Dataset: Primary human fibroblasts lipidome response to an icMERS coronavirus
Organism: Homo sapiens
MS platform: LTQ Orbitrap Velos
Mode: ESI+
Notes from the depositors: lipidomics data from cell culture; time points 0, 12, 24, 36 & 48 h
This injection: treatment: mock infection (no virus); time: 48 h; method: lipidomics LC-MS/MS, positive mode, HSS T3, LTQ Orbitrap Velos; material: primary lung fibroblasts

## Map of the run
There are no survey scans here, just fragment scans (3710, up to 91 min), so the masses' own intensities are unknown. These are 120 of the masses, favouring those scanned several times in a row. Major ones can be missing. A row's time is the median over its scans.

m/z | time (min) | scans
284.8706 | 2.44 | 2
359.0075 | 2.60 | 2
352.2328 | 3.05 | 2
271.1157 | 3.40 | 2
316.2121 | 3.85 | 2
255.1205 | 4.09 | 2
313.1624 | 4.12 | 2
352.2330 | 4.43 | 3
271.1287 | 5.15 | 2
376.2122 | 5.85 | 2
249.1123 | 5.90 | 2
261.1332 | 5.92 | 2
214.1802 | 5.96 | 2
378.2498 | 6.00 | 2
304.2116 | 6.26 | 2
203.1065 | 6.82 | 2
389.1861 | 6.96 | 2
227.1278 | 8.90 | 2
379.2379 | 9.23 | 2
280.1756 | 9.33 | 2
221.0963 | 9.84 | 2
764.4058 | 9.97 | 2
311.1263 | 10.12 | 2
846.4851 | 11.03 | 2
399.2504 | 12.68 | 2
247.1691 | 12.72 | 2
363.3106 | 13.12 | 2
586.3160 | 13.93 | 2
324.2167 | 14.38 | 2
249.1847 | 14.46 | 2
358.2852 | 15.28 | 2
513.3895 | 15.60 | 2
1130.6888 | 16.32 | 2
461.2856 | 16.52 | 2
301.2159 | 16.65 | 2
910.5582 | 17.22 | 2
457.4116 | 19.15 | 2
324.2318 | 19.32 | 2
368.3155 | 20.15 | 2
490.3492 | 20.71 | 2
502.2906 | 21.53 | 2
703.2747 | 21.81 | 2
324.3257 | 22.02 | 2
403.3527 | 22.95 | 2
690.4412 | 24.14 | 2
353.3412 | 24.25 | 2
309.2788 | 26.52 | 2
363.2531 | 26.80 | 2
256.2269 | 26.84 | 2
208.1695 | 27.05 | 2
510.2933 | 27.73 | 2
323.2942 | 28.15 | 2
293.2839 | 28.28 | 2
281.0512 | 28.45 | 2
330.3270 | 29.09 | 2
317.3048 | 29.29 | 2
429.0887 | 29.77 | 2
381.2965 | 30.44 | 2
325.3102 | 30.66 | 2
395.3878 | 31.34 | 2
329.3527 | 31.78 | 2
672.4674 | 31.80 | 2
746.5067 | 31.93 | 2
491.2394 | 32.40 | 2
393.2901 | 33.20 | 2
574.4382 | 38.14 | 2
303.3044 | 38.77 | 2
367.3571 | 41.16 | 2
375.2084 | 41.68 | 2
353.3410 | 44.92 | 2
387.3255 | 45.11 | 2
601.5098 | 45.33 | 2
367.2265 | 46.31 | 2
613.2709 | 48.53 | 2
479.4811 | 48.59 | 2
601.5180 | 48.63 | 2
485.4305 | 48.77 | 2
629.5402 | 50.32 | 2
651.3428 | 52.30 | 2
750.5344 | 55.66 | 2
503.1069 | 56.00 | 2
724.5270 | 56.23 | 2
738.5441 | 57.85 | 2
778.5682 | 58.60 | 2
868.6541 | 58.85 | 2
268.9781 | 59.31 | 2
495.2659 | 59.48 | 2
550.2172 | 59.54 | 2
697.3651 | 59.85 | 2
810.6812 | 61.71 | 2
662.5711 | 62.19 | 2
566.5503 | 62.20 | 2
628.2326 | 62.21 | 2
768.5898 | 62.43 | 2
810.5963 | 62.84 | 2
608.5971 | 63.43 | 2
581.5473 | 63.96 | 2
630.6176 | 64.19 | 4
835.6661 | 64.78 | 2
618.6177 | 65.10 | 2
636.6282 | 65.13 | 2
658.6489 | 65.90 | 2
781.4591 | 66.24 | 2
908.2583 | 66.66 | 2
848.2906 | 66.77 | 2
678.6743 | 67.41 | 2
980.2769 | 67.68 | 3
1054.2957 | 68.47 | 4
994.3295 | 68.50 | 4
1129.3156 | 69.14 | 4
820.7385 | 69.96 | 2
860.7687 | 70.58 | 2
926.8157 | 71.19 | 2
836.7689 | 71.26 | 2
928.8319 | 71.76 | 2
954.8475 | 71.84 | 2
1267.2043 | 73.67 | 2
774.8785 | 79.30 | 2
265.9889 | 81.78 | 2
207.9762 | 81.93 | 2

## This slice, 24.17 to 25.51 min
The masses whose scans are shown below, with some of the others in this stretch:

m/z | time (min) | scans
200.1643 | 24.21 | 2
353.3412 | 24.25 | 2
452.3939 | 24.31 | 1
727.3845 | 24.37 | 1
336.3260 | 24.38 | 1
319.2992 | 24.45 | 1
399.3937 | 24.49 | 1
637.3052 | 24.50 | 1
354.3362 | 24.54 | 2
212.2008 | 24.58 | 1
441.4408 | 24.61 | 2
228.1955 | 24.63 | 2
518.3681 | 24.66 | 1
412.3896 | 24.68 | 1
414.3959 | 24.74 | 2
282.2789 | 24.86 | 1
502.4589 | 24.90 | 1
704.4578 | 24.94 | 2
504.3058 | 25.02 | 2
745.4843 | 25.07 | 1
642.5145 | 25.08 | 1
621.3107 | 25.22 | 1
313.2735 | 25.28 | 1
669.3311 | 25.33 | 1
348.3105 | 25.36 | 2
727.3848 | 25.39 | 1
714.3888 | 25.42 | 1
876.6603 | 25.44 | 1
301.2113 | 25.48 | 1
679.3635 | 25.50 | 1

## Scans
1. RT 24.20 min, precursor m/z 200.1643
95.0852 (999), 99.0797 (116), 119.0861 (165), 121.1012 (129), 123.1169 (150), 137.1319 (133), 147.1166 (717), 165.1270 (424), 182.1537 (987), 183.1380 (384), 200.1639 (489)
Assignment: Ion formula C11H22NO2+; adduct and structure open. (p = 0.97)

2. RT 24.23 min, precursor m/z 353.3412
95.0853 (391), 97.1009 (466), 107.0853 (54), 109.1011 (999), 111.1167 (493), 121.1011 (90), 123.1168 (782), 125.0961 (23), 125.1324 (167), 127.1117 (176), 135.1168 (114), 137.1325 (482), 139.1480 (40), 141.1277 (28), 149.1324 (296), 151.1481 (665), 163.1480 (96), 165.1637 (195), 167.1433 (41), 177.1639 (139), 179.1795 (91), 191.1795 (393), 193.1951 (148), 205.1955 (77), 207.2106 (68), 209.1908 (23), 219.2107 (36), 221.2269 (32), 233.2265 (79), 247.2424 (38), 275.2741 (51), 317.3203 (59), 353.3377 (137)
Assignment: Ion C23H45O2+, likely [M+H]+ of C23H44O2; structure open. (p = 0.93)

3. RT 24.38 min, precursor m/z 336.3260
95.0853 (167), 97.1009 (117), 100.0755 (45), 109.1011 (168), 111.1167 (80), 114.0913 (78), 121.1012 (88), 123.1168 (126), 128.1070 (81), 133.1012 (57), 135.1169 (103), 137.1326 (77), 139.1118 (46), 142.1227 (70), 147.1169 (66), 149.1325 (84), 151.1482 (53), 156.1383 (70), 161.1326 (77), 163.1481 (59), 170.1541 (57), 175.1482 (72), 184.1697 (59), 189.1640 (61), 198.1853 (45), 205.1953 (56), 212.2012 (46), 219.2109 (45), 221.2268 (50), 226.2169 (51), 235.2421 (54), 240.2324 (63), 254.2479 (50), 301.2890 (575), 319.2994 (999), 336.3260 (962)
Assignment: Ion formula C22H42NO+; adduct and structure open. (p = 0.99)

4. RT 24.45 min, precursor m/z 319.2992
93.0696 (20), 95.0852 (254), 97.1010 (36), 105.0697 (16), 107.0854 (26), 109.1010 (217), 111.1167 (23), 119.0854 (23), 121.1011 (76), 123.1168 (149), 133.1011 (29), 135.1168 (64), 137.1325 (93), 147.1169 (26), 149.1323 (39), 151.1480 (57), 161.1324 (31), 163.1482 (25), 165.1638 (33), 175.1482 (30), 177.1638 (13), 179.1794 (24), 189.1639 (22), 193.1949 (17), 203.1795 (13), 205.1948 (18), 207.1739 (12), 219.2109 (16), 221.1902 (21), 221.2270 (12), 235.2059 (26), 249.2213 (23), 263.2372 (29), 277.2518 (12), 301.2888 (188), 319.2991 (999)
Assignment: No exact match. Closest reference: FA 18:2 ([M+H-H2O]+ 263.2369), shifted by +56.0626 (+C4H8). Ion formula C22H39O+. Likely change: C4H8 more (longer chain).

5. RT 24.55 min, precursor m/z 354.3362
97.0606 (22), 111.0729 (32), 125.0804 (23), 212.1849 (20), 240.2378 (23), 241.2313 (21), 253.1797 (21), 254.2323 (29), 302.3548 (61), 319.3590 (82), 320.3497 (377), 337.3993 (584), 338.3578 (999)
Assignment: Ion formula probably C22H44NO2+. This scan alone may not settle the call. Much of the strong signal is not assigned to this ion.

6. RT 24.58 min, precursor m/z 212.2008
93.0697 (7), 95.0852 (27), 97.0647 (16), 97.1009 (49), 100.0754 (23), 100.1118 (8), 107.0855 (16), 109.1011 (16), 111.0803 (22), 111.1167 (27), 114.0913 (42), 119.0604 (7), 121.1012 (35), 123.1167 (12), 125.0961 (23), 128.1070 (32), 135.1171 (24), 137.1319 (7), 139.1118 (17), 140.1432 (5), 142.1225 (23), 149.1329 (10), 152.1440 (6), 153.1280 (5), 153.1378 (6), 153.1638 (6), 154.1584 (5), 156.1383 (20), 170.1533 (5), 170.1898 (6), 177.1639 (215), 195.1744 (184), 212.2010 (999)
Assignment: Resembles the [M+H]+ spectrum of delta-Tridecalactone (CCCCCCCCC1CCCC(=O)O1, m/z 213.1849); the precursor differs by +HN -O. Likely C13H25NO, observed as [M+H]+. Likely change: O replaced by NH (such as acid to amide). The scaffold is a hypothesis.

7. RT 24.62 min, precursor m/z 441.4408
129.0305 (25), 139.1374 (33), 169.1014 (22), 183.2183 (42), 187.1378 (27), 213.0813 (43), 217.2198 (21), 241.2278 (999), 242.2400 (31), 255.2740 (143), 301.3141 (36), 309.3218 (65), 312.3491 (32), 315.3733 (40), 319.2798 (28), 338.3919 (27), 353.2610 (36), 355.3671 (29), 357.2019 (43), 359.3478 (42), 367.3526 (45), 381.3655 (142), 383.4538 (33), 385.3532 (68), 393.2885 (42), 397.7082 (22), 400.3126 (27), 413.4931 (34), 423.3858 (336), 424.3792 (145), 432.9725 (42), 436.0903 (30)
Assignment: Ion formula probably C27H57N2O2+. (p = 0.66)

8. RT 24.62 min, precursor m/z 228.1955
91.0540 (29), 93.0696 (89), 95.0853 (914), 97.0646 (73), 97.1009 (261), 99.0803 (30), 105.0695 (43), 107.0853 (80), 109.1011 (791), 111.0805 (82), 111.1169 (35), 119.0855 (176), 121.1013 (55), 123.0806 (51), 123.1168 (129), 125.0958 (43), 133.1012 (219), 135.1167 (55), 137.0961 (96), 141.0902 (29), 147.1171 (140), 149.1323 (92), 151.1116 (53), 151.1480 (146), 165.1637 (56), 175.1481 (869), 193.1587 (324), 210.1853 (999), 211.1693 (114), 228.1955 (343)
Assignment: Ion formula C13H26NO2+; adduct and structure open. (p = 1.00) Likely class: Fatty Acyls.

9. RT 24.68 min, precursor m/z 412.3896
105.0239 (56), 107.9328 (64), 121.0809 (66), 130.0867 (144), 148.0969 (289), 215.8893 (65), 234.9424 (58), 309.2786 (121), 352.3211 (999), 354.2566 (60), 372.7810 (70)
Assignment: Low-mass fragments fit 148.0969 C6H14NO3+, 130.0867 C6H12NO2+. Candidate ion formulas, none certain: C24H50N3O2+ 0.29.

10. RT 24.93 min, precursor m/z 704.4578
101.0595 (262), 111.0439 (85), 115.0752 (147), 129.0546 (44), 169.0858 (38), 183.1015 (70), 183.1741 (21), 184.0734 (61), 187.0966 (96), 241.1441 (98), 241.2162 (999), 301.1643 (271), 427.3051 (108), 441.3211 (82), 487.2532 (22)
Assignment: Ion C36H66NO12+, likely [M+NH4]+ of C36H62O12; structure open. (p = 0.83)

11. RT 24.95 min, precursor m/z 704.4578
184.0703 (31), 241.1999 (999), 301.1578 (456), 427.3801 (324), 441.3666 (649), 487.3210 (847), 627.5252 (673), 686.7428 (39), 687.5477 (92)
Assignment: Ion formula probably C36H66NO12+. This scan alone may not settle the call. Much of the strong signal is not assigned to this ion.

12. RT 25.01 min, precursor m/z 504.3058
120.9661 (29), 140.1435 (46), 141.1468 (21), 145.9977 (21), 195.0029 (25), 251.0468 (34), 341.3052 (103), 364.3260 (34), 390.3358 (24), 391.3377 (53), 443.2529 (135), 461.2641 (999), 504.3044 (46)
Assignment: Lipid LPE 18:0 (C23H48NO7P, [M+Na]+), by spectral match. The spectrum gives chain length, not branching or attachment site. Compound class: lysophosphatidylethanolamine.

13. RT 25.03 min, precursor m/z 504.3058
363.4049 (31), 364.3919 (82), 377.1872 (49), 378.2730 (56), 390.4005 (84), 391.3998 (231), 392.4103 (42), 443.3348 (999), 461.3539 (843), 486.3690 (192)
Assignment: Ion formula C23H48NNaO7P+; adduct and structure open. This scan alone may not settle the call.

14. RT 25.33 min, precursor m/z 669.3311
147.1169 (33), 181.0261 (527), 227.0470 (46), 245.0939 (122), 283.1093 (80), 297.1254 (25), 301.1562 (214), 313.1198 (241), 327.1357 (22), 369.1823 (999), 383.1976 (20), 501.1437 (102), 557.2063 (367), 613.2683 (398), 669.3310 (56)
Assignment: Mass differences fit C4H8 to 613.2683. Candidate ion formulas, none certain: C34H55O9P2+ 0.18; C41H46N2NaO5+ 0.13.

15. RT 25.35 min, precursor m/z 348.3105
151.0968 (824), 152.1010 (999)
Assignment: Ion formula probably C19H42NO4+. This scan alone may not settle the call.

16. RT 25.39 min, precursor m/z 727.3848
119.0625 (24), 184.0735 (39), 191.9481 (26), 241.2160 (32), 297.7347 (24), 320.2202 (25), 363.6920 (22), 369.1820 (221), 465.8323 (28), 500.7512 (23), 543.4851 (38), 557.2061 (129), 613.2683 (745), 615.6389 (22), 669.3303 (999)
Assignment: Candidate ion formulas, none certain: C32H59N2O16+ 0.13.

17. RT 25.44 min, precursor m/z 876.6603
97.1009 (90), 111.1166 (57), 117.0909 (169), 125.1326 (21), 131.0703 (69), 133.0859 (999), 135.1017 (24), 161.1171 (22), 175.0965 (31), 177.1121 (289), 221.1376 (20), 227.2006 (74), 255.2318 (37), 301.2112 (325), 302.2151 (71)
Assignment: [M+NH4]+ of C44H90O15; a weak lead is CCCCCCCCCCCCCCCCOCCOCCOCCOCCOCCOCCOCCOCCOCCOCCOCCOCCOCCOCCO or something close to it. (p = 0.51). Likely class: Organooxygen compounds.
Candidates for C44H90O15 [M+NH4]+, with the chance of each: CCCCCCCCCCCCCCCCOCCOCCOCCOCCOCCOCCOCCOCCOCCOCCOCCOCCOCCOCCO 0.29; not listed 0.71

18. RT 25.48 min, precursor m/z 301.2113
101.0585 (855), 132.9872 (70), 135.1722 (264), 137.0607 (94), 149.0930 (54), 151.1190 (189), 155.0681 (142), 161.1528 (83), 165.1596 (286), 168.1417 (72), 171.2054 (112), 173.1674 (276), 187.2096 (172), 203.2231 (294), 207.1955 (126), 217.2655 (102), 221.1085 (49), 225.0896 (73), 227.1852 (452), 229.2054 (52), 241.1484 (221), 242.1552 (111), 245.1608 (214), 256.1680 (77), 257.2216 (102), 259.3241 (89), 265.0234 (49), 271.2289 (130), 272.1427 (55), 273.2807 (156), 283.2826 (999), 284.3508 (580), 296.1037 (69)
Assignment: Mass differences fit CO2 to 257.2216. Low-mass fragments fit 161.1528 C9H21O2+.

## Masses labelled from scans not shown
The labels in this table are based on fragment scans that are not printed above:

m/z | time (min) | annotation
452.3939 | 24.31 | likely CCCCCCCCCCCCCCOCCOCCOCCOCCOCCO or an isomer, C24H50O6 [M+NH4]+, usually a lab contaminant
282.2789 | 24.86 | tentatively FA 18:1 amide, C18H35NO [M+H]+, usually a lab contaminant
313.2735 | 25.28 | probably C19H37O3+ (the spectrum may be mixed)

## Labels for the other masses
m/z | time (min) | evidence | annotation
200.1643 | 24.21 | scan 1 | C11H22NO2+
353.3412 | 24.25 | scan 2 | probably C23H44O2 [M+H]+
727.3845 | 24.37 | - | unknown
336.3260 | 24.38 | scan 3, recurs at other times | C22H42NO+ (perhaps background, or a peak's tail)
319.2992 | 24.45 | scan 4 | C22H39O+
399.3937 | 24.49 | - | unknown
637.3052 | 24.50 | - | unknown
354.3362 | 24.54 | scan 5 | tentatively C22H44NO2+ (the spectrum may be mixed)
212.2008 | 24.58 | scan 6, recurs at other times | probably C13H25NO [M+H]+ (perhaps background, or a peak's tail)
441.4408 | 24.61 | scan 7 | tentatively C27H57N2O2+
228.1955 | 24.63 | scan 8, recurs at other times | C13H26NO2+ (perhaps background, or a peak's tail)
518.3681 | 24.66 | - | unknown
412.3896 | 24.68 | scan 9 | unknown
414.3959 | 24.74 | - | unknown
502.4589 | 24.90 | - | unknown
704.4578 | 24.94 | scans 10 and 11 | probably C36H62O12 [M+NH4]+
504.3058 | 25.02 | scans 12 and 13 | putatively LPE 18:0, C23H48NO7P [M+Na]+
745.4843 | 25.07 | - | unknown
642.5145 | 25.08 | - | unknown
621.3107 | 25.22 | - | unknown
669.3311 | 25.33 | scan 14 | unknown
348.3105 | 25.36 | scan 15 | tentatively C19H42NO4+
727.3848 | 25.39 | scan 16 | unknown
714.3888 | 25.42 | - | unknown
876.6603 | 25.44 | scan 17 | tentatively CCCCCCCCCCCCCCCCOCCOCCOCCOCCOCCOCCOCCOCCOCCOCCOCCOCCOCCOCCO or an isomer, C44H90O15 [M+NH4]+, usually a lab contaminant
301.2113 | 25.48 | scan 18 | unknown
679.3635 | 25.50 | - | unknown